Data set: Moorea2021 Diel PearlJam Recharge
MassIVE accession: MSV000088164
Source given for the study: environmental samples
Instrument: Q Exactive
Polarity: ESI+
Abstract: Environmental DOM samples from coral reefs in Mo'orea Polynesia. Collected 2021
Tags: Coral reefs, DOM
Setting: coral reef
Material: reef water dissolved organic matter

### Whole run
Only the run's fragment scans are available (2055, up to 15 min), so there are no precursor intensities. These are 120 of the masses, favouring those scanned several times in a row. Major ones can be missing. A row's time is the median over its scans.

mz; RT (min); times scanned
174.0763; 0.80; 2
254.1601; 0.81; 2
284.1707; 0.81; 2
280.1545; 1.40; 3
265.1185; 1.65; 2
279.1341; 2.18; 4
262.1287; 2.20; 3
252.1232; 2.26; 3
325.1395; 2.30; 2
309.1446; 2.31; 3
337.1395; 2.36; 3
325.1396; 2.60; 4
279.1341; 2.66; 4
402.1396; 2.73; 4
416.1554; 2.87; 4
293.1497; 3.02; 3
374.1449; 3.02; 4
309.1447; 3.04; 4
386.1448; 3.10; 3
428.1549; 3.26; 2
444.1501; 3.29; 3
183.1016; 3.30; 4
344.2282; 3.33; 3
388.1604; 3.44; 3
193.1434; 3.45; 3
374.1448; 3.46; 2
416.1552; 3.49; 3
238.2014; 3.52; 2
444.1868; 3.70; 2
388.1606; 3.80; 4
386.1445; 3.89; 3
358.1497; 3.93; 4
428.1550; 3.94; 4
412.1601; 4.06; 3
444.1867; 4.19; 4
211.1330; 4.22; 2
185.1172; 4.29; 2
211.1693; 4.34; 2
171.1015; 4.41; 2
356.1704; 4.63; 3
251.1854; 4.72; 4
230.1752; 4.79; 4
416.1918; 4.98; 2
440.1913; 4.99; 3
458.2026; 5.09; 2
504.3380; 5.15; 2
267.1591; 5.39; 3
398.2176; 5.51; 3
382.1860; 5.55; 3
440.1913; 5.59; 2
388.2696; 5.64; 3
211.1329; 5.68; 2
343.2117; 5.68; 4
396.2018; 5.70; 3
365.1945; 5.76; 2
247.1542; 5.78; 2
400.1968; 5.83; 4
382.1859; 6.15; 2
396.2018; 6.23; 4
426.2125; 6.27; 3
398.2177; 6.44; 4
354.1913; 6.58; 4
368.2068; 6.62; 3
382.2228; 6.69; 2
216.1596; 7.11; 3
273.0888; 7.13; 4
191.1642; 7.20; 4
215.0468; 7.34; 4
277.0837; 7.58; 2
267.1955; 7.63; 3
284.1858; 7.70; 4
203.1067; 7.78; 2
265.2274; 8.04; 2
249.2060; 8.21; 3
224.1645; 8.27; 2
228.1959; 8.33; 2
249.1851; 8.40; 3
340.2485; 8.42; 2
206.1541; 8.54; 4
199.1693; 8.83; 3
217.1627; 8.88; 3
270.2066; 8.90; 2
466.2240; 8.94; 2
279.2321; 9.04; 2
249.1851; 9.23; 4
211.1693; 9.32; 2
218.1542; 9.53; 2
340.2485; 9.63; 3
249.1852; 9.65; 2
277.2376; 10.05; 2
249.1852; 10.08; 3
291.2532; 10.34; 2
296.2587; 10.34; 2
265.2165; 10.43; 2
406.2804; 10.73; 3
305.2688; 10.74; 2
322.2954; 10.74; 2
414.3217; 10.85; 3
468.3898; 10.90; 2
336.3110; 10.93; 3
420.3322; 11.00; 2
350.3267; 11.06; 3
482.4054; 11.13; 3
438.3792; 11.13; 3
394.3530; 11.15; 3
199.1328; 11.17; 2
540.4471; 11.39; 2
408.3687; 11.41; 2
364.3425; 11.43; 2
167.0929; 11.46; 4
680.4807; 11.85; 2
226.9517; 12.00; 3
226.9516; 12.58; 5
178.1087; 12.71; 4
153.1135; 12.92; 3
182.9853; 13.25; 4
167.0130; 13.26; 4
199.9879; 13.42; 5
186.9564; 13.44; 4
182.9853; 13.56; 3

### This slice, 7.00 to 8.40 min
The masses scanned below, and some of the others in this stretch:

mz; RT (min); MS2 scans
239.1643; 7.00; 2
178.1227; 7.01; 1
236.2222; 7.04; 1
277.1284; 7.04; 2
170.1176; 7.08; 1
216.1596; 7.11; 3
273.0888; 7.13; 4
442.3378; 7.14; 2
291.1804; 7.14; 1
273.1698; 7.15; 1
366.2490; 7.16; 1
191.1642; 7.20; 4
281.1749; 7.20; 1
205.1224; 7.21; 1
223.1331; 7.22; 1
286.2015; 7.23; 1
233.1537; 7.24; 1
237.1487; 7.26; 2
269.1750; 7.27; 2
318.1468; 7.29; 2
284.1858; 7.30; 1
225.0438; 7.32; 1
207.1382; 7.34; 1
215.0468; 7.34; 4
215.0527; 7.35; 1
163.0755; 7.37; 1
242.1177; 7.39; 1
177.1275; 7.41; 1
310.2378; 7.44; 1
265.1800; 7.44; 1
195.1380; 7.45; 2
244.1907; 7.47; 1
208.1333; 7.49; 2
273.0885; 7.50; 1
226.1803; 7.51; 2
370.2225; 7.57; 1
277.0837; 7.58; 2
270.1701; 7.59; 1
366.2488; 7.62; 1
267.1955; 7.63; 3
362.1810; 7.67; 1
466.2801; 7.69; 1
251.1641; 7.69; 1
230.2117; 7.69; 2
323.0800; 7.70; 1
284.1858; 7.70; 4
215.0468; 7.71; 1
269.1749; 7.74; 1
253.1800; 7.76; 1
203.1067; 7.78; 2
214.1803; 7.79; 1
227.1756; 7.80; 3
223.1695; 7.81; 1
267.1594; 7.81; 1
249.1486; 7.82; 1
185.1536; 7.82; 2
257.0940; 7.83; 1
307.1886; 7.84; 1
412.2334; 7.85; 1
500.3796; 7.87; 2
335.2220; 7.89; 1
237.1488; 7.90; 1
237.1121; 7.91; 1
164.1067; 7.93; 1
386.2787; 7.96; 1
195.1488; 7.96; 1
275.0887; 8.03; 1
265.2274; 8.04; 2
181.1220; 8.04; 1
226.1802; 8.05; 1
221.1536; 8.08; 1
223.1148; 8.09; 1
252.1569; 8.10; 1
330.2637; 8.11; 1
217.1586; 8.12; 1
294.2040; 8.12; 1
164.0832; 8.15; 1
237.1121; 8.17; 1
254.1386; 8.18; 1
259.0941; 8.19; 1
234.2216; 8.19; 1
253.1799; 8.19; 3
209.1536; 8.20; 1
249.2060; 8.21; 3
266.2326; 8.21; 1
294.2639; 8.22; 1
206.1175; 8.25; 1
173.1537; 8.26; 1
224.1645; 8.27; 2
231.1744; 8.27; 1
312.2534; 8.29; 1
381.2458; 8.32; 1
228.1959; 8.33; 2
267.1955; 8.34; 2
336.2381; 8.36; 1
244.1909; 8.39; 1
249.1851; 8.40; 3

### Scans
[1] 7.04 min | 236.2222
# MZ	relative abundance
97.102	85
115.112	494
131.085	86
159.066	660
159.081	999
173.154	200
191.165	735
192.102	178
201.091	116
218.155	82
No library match. No confident formula. Losses from the precursor: C2H7N to 191.165.

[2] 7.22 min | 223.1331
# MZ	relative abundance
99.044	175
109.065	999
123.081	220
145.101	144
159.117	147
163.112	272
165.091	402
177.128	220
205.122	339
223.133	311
Level 3: related to the [M+H-2H2O]+ ion of Dihydroartemisinin, CC1CCC2C(C)C(O)OC3OC4(C)CCC1C32OO4, with -C2H2 (-26.0157 Da). Ion formula C13H19O3+. Treat the relationship as a lead only.
Assigned peaks: 99.044: C5H7O2+ loss of C8H12O; 109.065: C7H9O+ loss of C6H10O2; 123.081: C8H11O+ loss of C5H8O2; 145.101: C11H13+ loss of C2H6O3; 159.117: C12H15+ loss of CH2O2 + H2O; 163.112: C11H15O+ loss of C2H4O2; 165.091: C10H13O2+ loss of C3H6O; 177.128: C12H17O+ loss of CH2O2; 205.122: C13H17O2+ loss of H2O; 223.133: precursor

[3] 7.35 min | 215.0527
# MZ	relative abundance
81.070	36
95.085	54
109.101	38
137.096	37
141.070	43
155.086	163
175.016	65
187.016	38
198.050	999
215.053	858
Tentative composition C13H11OS+.
Assigned peaks: 141.070: C11H9+ loss of C2H2OS; 155.086: C12H11+ loss of COS; 198.050: C13H10S+•; 215.053: precursor
Possible structures for C13H10OS [M+H]+ (probability): 9H-thioxanthene 10-oxide, O=S1c2ccccc2Cc2ccccc21: 22%; 1-methyldibenzothiophene 5-oxide, Cc1cccc2c1-c1ccccc1S2=O: 4%; something else: 74%

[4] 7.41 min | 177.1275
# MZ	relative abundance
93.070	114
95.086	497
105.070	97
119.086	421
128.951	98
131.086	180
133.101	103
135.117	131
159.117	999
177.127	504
Composition C12H17O+; not identified further.
Assigned peaks: 93.070: C7H9+ loss of C5H8O; 95.086: C7H11+ loss of C5H6O; 105.070: C8H9+ loss of C4H8O; 119.086: C9H11+ loss of C3H6O; 131.086: C10H11+ loss of C2H6O; 133.101: C10H13+ loss of C2H4O; 135.117: C10H15+ loss of C2H2O; 159.117: C12H15+ loss of H2O; 177.127: precursor

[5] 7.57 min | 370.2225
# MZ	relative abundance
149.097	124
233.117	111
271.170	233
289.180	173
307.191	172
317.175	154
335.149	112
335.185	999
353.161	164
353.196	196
C19H32NO6+; most likely C19H28O6 as [M+NH4]+. No structure assigned.
Assigned peaks: 149.097: C10H13O+; 271.170: C18H23O2+; 289.180: C18H25O3+; 307.191: C18H27O4+ loss of CH5NO2; 317.175: C19H25O4+ loss of 2 H2O + NH3; 335.185: C19H27O5+ loss of H2O + NH3; 353.196: C19H29O6+ loss of NH3

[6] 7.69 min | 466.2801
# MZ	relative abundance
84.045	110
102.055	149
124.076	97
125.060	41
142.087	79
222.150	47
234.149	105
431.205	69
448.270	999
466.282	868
Composition C25H40NO7+; not identified further.
Assigned peaks: 84.045: C4H6NO+; 102.055: C4H8NO2+; 124.076: C7H10NO+; 125.060: C7H9O2+; 142.087: C7H12NO2+; 222.150: C13H20NO2+; 234.149: C14H20NO2+; 448.270: C25H38NO6+ loss of H2O; 466.282: precursor

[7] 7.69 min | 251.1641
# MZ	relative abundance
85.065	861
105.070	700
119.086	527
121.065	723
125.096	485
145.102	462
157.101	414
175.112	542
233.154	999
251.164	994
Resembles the [M+H]+ spectrum of Rupestonic acid (C=C(C(=O)O)C1CCC(C)C2CC(=O)C(C)=C2C1, m/z 249.1485); the precursor differs by +H2. That gives C15H22O3 ([M+H]+). The formula is firmer than the structure.
Assigned peaks: 85.065: C5H9O+ loss of C10H14O2; 105.070: C8H9+ loss of C7H14O3; 119.086: C9H11+ loss of C6H12O3; 121.065: C8H9O+ loss of C7H14O2; 125.096: C8H13O+ loss of C7H10O2; 145.102: C11H13+ loss of C4H10O3; 157.101: C12H13+; 175.112: C12H15O+ loss of C3H8O2; 233.154: C15H21O2+ loss of H2O; 251.164: precursor

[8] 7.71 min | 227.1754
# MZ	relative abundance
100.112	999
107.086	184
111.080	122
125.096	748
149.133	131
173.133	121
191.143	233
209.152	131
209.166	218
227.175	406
Composition C12H23N2O2+; not identified further.
Assigned peaks: 100.112: C6H14N+ loss of C6H9NO2; 107.086: C8H11+ loss of C4H12N2O2; 111.080: C7H11O+ loss of C5H12N2O; 125.096: C8H13O+ loss of C4H10N2O; 149.133: C11H17+ loss of CH6N2O2; 209.166: C12H21N2O+ loss of H2O; 227.175: precursor

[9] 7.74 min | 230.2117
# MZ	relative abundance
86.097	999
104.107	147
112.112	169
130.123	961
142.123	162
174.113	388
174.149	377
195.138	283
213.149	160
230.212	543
Composition C13H28NO2+; not identified further.
Assigned peaks: 174.149: C9H20NO2+ loss of C4H8; 230.212: precursor

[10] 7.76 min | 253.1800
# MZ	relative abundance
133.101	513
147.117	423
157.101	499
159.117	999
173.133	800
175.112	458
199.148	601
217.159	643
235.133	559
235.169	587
C15H25O3+; most likely C15H24O3 as [M+H]+. No structure assigned.
Assigned peaks: 133.101: C10H13+ loss of C5H12O3; 147.117: C11H15+ loss of C4H10O3; 157.101: C12H13+; 159.117: C12H15+; 173.133: C13H17+; 175.112: C12H15O+; 199.148: C15H19+ loss of 3 H2O; 217.159: C15H21O+ loss of 2 H2O; 235.169: C15H23O2+ loss of H2O

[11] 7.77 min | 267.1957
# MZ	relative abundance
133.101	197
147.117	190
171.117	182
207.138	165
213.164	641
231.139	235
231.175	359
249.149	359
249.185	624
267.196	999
C16H27O3+; most likely C16H26O3 as [M+H]+. No structure assigned.
Assigned peaks: 133.101: C10H13+ loss of C6H14O3; 147.117: C11H15+ loss of C5H12O3; 171.117: C13H15+; 207.138: C13H19O2+ loss of C3H8O; 213.164: C16H21+ loss of 3 H2O; 231.175: C16H23O+ loss of 2 H2O; 249.185: C16H25O2+ loss of H2O; 267.196: precursor

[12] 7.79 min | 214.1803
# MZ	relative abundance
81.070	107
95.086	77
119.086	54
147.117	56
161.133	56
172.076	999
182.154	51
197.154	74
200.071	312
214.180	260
Composition C12H24NO2+; not identified further.

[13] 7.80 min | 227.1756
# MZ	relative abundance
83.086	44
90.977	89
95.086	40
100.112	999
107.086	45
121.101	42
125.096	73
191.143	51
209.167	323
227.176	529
[M+H]+ of C12H22N2O2; best candidate, uncertain: 1,8-diazacyclotetradecane-2,7-dione, O=C1CCCCC(=O)NCCCCCCN1.
Assigned peaks: 83.086: C6H11+ loss of C6H12N2O2; 95.086: C7H11+ loss of C5H12N2O2; 100.112: C6H14N+ loss of C6H9NO2; 107.086: C8H11+ loss of C4H12N2O2; 121.101: C9H13+ loss of C3H10N2O2; 125.096: C8H13O+ loss of C4H10N2O; 227.176: precursor
Possible structures for C12H22N2O2 [M+H]+ (probability): 1,8-diazacyclotetradecane-2,7-dione, O=C1CCCCC(=O)NCCCCCCN1: 62%; something else: 38%

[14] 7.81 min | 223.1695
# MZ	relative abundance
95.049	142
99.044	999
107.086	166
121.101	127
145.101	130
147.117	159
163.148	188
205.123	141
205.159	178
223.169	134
C14H23O2+; most likely C14H22O2 as [M+H]+. No structure assigned.
Assigned peaks: 95.049: C6H7O+ loss of C8H16O; 99.044: C5H7O2+ loss of C9H16; 107.086: C8H11+ loss of C6H12O2; 121.101: C9H13+ loss of C5H10O2; 145.101: C11H13+; 147.117: C11H15+ loss of C3H8O2; 163.148: C12H19+ loss of C2H4O2; 205.159: C14H21O+ loss of H2O; 223.169: precursor

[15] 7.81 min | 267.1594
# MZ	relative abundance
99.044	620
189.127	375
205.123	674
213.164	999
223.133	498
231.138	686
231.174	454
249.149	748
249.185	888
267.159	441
Composition C15H23O4+; not identified further.
Assigned peaks: 99.044: C5H7O2+ loss of C10H16O2; 189.127: C13H17O+ loss of C2H6O3; 205.123: C13H17O2+ loss of C2H6O2; 223.133: C13H19O3+ loss of C2H4O; 231.138: C15H19O2+ loss of 2 H2O; 249.149: C15H21O3+ loss of H2O; 267.159: precursor

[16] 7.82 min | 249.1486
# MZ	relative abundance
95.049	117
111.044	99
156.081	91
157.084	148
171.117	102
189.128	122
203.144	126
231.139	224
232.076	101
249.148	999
C15H21O3+; most likely C15H20O3 as [M+H]+. No structure assigned. Class: Prenol lipids.
Assigned peaks: 95.049: C6H7O+ loss of C9H14O2; 111.044: C6H7O2+ loss of C9H14O; 171.117: C13H15+ loss of C2H6O3; 189.128: C13H17O+ loss of C2H4O2; 203.144: C14H19O+ loss of CH2O2; 231.139: C15H19O2+ loss of H2O; 249.148: precursor

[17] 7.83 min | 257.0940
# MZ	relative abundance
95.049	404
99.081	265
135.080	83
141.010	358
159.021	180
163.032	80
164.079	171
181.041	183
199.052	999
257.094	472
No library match. Tentative formulas, best first: C12H18O4P+, score 0.24; C13H18ClO3+, score 0.10. By mass alone: 135.080 C9H11O+, 99.081 C6H11O+, 95.049 C6H7O+.

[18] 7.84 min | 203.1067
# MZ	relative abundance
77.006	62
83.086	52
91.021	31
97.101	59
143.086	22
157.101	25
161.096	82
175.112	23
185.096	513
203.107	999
Composition C13H15O2+; not identified further.
Assigned peaks: 83.086: C6H11+ loss of C7H4O2; 143.086: C11H11+ loss of C2H4O2; 157.101: C12H13+ loss of CH2O2; 161.096: C11H13O+ loss of C2H2O; 175.112: C12H15O+ loss of CO; 185.096: C13H13O+ loss of H2O; 203.107: precursor

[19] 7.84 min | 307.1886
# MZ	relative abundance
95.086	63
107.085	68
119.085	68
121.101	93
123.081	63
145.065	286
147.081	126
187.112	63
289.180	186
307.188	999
Tentative composition C16H28NaO4+. This ion alone may not settle the call.
Assigned peaks: 95.086: C7H11+; 107.085: C8H11+; 119.085: C9H11+; 121.101: C9H13+ loss of C7H15NaO4; 123.081: C8H11O+ loss of C8H17NaO3; 145.065: C10H9O+; 147.081: C10H11O+; 187.112: C13H15O+; 307.188: precursor

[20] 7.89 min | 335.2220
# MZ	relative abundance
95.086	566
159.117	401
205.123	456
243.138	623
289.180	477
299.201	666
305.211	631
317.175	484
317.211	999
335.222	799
Composition C20H31O4+; not identified further.
Assigned peaks: 95.086: C7H11+; 159.117: C12H15+ loss of C8H16O4; 205.123: C13H17O2+ loss of C7H14O2; 289.180: C18H25O3+ loss of C2H6O; 299.201: C20H27O2+ loss of 2 H2O; 305.211: C19H29O3+ loss of CH2O; 317.211: C20H29O3+ loss of H2O; 335.222: precursor

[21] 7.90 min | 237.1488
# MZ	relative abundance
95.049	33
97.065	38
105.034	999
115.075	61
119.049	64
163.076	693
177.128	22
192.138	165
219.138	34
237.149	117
Composition C14H21O3+; not identified further.
Assigned peaks: 105.034: C7H5O+ loss of C7H16O2; 115.075: C6H11O2+ loss of C8H10O; 119.049: C8H7O+ loss of C6H14O2; 163.076: C10H11O2+ loss of C4H10O; 237.149: precursor

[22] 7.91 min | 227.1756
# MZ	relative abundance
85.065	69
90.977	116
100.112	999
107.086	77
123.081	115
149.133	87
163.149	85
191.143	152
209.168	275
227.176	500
Tentative composition C12H23N2O2+.
Assigned peaks: 85.065: C5H9O+ loss of C7H14N2O; 100.112: C6H14N+ loss of C6H9NO2; 107.086: C8H11+ loss of C4H12N2O2; 123.081: C8H11O+ loss of C4H12N2O; 149.133: C11H17+ loss of CH6N2O2; 227.176: precursor

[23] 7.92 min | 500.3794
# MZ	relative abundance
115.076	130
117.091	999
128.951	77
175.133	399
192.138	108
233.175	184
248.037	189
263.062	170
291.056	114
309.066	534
[M+NH4]+ of C24H50O9; probably PPG (8), CC(O)COC(C)COC(C)COC(C)COC(C)COC(C)COC(C)COC(C)CO or a near isomer. Class: Organooxygen compounds.
Assigned peaks: 115.076: C6H11O2+; 117.091: C6H13O2+; 175.133: C9H19O3+; 192.138: C12H18NO+; 233.175: C12H25O4+
Possible structures for C24H50O9 [M+NH4]+ (probability): PPG (8), CC(O)COC(C)COC(C)COC(C)COC(C)COC(C)COC(C)COC(C)CO: 39%; something else: 61%

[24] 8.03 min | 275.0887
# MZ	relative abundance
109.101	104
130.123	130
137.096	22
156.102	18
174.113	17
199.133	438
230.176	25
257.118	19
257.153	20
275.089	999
Composition C13H16NaO5+; not identified further. This ion alone may not settle the call.

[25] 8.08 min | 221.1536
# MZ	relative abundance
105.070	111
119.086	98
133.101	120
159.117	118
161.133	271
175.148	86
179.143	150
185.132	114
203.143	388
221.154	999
Composition C14H21O2+; not identified further.
Assigned peaks: 105.070: C8H9+ loss of C6H12O2; 119.086: C9H11+ loss of C5H10O2; 133.101: C10H13+ loss of C4H8O2; 159.117: C12H15+ loss of C2H6O2; 161.133: C12H17+ loss of C2H4O2; 175.148: C13H19+ loss of CH2O2; 179.143: C12H19O+ loss of C2H2O; 185.132: C14H17+ loss of 2 H2O; 203.143: C14H19O+ loss of H2O; 221.154: precursor

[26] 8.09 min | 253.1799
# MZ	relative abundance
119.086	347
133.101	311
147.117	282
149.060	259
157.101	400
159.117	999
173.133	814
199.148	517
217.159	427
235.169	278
Composition C15H25O3+; not identified further.
Assigned peaks: 119.086: C9H11+ loss of C6H14O3; 133.101: C10H13+ loss of C5H12O3; 147.117: C11H15+ loss of C4H10O3; 157.101: C12H13+; 159.117: C12H15+; 173.133: C13H17+; 199.148: C15H19+ loss of 3 H2O; 217.159: C15H21O+ loss of 2 H2O; 235.169: C15H23O2+ loss of H2O

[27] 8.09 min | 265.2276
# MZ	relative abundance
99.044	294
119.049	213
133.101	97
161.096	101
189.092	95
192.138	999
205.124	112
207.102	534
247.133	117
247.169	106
Tentative composition C16H29N2O+. The call may need more than this one scan.

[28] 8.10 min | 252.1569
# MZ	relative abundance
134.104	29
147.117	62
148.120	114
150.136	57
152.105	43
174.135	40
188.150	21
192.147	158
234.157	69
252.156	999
Composition C12H23NNaO3+; not identified further. This ion alone may not settle the call.

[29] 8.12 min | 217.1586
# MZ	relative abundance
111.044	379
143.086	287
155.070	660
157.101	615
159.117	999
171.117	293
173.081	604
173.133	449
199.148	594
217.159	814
Composition C15H21O+; not identified further.
Assigned peaks: 143.086: C11H11+ loss of C4H10O; 157.101: C12H13+ loss of C3H8O; 159.117: C12H15+ loss of C3H6O; 171.117: C13H15+ loss of C2H6O; 173.133: C13H17+ loss of C2H4O; 199.148: C15H19+ loss of H2O; 217.159: precursor

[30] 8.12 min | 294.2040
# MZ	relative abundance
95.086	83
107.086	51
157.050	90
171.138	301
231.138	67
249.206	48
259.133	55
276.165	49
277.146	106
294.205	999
Composition C15H29NNaO3+; not identified further. This ion alone may not settle the call.
Assigned peaks: 95.086: C7H11+ loss of C8H18NNaO3; 107.086: C8H11+; 171.138: C10H19O2+ loss of C5H10NNaO; 294.205: precursor

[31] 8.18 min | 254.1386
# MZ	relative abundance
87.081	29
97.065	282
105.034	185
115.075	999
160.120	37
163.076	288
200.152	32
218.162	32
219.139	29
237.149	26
C13H20NO4+; most likely C13H16O4 as [M+NH4]+. No structure assigned. Class: Benzene and substituted derivatives.
Assigned peaks: 97.065: C6H9O+ loss of C7H11NO3; 105.034: C7H5O+ loss of C6H15NO3; 115.075: C6H11O2+ loss of C7H9NO2; 163.076: C10H11O2+ loss of C3H9NO2

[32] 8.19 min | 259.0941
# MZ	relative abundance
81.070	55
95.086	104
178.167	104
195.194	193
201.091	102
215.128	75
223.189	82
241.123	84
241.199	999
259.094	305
Appears at about the same time as scan 31, and the two masses fit one molecule, C13H16O4, as [M+NH4]+ there and [M+Na]+ here. The ion is then C13H16NaO4+.

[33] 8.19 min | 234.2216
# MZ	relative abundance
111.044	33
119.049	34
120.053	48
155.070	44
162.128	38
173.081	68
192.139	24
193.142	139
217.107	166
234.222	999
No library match. No confident formula. By mass alone: 162.128 C11H16N+.

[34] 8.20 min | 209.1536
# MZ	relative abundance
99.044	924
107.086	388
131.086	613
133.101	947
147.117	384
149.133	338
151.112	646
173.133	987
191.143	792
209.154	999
Composition C13H21O2+; not identified further.
Assigned peaks: 99.044: C5H7O2+ loss of C8H14; 107.086: C8H11+ loss of C5H10O2; 131.086: C10H11+; 133.101: C10H13+ loss of C3H8O2; 147.117: C11H15+ loss of C2H6O2; 149.133: C11H17+ loss of C2H4O2; 151.112: C10H15O+ loss of C3H6O; 173.133: C13H17+ loss of 2 H2O; 191.143: C13H19O+ loss of H2O; 209.154: precursor

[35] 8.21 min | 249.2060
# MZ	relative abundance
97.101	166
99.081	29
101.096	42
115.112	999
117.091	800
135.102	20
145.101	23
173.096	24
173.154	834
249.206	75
C13H29O4+; most likely C13H28O4 as [M+H]+. No structure assigned. Class: Organooxygen compounds.
Assigned peaks: 97.101: C7H13+; 101.096: C6H13O+ loss of C7H16O3; 115.112: C7H15O+ loss of C6H14O3; 117.091: C6H13O2+ loss of C7H16O2; 173.154: C10H21O2+ loss of C3H8O2; 249.206: precursor

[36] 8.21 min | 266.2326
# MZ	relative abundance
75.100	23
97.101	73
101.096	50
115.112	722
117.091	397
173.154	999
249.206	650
Elutes with scan 35, and the two masses fit one molecule, C13H28O4, as [M+H]+ there and [M+NH4]+ here. [M+NH4]+ of C13H28O4, probably Tri(propylene glycol) butyl ether, CCCCOCC(C)OCC(C)OCC(C)O. Class: Organooxygen compounds.
Assigned peaks: 97.101: C7H13+; 101.096: C6H13O+; 115.112: C7H15O+ (*C(C)COCCCC); 117.091: C6H13O2+ (*CC(C)OCC(C)O); 173.154: C10H21O2+ (*C(C)COC(C)COCCCC); 249.206: C13H29O4+ loss of NH3
Possible structures for C13H28O4 [M+NH4]+ (probability): Tri(propylene glycol) butyl ether, CCCCOCC(C)OCC(C)OCC(C)O: 71%; 3-[3-(3-butoxypropoxy)propoxy]propan-1-ol, CCCCOCCCOCCCOCCCO: 8%; something else: 21%

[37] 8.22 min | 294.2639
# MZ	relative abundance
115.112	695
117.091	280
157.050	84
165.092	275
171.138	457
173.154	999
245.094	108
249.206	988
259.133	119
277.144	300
C15H36NO4+; most likely C15H32O4 as [M+NH4]+. No structure assigned. Some main peaks are unassigned, so the spectrum may be mixed.

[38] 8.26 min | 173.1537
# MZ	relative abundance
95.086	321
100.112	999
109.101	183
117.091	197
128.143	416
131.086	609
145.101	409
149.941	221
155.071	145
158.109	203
C10H21O2+; most likely C10H20O2 as [M+H]+. No structure assigned.

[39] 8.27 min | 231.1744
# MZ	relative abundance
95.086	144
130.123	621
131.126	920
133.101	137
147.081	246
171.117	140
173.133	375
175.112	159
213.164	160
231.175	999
Composition C16H23O+; not identified further.

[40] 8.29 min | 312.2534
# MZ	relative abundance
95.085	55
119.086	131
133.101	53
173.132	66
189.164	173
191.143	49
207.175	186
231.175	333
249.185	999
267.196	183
C18H34NO3+; most likely C18H30O3 as [M+NH4]+. No structure assigned.
Assigned peaks: 95.085: C7H11+; 119.086: C9H11+; 133.101: C10H13+; 207.175: C14H23O+ loss of C4H11NO2; 231.175: C16H23O+; 249.185: C16H25O2+; 267.196: C16H27O3+ loss of C2H7N

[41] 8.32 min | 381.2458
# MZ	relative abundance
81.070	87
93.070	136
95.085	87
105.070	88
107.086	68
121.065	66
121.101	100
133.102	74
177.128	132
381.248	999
Precursor ion composition C22H37O3S+; no structure assigned.
Assigned peaks: 81.070: C6H9+; 93.070: C7H9+; 95.085: C7H11+; 105.070: C8H9+; 107.086: C8H11+; 121.065: C8H9O+; 121.101: C9H13+; 133.102: C10H13+; 177.128: C12H17O+; 381.248: precursor

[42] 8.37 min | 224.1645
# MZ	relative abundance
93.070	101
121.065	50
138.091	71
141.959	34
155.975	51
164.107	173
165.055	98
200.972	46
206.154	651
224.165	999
C13H22NO2+; most likely C13H21NO2 as [M+H]+. No structure assigned.
Assigned peaks: 93.070: C7H9+ loss of C6H13NO2; 121.065: C8H9O+ loss of C5H13NO; 138.091: C8H12NO+ loss of C5H10O; 164.107: C10H14NO+ loss of C3H8O; 206.154: C13H20NO+ loss of H2O; 224.165: precursor

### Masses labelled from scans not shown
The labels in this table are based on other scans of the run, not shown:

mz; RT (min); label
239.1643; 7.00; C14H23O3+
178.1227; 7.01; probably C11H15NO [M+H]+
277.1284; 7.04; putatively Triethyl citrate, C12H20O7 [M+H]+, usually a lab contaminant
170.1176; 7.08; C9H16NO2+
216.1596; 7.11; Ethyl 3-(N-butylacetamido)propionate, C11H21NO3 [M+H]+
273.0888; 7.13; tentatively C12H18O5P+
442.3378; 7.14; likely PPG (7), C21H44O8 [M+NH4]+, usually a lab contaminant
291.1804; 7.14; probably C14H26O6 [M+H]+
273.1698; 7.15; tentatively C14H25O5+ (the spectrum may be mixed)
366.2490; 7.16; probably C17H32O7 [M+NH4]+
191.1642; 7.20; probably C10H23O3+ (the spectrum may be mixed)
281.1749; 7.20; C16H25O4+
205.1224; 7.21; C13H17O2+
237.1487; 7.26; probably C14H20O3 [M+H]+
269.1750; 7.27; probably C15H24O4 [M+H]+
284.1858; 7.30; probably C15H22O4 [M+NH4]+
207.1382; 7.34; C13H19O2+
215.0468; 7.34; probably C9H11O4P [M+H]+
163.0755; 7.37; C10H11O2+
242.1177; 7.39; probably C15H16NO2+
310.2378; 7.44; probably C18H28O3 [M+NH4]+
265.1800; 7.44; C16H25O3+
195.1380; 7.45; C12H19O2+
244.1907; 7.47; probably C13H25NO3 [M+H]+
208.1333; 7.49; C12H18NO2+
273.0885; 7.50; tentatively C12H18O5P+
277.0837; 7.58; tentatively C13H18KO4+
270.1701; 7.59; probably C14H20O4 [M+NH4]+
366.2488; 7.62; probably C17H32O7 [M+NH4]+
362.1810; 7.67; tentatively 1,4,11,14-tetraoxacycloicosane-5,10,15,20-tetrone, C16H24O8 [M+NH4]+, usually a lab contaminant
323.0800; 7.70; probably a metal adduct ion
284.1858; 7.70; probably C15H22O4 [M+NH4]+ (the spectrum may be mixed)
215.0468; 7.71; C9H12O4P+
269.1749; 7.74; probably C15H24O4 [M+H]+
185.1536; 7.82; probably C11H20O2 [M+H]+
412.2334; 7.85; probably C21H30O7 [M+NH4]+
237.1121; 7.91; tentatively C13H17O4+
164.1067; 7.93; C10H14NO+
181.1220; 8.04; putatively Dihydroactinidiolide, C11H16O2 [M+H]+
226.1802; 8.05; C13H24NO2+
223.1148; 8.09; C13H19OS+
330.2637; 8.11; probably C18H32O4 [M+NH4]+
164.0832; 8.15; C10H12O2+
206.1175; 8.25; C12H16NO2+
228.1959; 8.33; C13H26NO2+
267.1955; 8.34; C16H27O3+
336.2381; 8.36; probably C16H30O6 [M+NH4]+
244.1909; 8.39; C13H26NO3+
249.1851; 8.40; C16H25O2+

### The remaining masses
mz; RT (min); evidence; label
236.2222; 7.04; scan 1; unlabelled
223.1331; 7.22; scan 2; C13H19O3+
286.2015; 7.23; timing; probably [M+NH4]+ of the molecule that gives 269.1750 (C15H24O4)
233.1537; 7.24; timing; probably [M+H-2H2O]+ of the molecule that gives 269.1750 (C15H24O4)
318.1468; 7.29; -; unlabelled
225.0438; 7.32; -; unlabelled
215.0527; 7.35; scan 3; tentatively C13H11OS+
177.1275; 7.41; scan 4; C12H17O+
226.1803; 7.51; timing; probably [M+H-H2O]+ of the molecule that gives 244.1907 (C13H25NO3)
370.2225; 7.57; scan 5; probably C19H28O6 [M+NH4]+
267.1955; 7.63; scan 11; probably C16H26O3 [M+H]+
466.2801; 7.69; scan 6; C25H40NO7+
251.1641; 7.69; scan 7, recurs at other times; probably C15H22O3 [M+H]+ (perhaps background, or a peak's tail)
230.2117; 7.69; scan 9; C13H28NO2+
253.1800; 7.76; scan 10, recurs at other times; probably C15H24O3 [M+H]+ (perhaps background, or a peak's tail)
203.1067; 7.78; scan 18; C13H15O2+
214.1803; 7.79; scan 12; probably C12H24NO2+
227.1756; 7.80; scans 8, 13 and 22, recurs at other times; tentatively 1,8-diazacyclotetradecane-2,7-dione, C12H22N2O2 [M+H]+, usually a lab contaminant (perhaps background, or a peak's tail)
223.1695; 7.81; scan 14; probably C14H22O2 [M+H]+
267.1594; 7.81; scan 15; C15H23O4+
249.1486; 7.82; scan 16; probably C15H20O3 [M+H]+
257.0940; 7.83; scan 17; unlabelled
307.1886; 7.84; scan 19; tentatively C16H28NaO4+
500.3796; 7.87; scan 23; likely PPG (8) or an isomer, C24H50O9 [M+NH4]+, usually a lab contaminant
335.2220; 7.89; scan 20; C20H31O4+
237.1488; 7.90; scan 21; C14H21O3+
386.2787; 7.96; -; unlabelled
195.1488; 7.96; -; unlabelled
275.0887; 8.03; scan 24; probably C13H16NaO5+
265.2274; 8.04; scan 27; tentatively C16H29N2O+
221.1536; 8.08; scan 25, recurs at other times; C14H21O2+ (perhaps background, or a peak's tail)
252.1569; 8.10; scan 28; probably C12H23NNaO3+
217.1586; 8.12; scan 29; C15H21O+
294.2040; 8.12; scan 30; probably C15H29NNaO3+
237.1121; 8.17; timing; probably [M+H]+ of the molecule that gives 254.1386 (C13H16O4)
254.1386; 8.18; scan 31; probably C13H16O4 [M+NH4]+
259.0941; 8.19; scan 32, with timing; probably [M+Na]+ of the molecule that gives 254.1386 (C13H16O4)
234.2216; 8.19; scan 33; unlabelled
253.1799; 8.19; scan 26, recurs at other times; C15H25O3+ (perhaps background, or a peak's tail)
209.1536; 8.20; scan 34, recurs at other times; C13H21O2+ (perhaps background, or a peak's tail)
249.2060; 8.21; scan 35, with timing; probably [M+H]+ of the molecule that gives 266.2326 (likely Tri(propylene glycol) butyl ether), usually a lab contaminant
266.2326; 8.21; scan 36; likely Tri(propylene glycol) butyl ether, C13H28O4 [M+NH4]+, usually a lab contaminant
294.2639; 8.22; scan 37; probably C15H32O4 [M+NH4]+ (the spectrum may be mixed)
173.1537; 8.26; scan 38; probably C10H20O2 [M+H]+
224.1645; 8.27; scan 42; probably C13H21NO2 [M+H]+
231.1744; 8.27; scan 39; probably C16H23O+
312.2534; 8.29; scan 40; probably C18H30O3 [M+NH4]+
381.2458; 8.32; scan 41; C22H37O3S+

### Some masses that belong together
- At 7.27 min, 3 masses probably come from one molecule, C15H24O4: 269.1750 [M+H]+, 286.2015 [M+NH4]+ and 233.1537 [M+H-2H2O]+.
- At 7.47 min, 2 masses probably come from one molecule, C13H25NO3: 244.1907 [M+H]+ and 226.1803 [M+H-H2O]+.
- At 8.18 min, 3 masses probably come from one molecule, C13H16O4: 254.1386 [M+NH4]+, 237.1121 [M+H]+ and 259.0941 [M+Na]+.
- At 8.21 min, 2 masses probably come from one molecule, likely Tri(propylene glycol) butyl ether (C13H28O4), usually a lab contaminant: 266.2326 [M+NH4]+ and 249.2060 [M+H]+.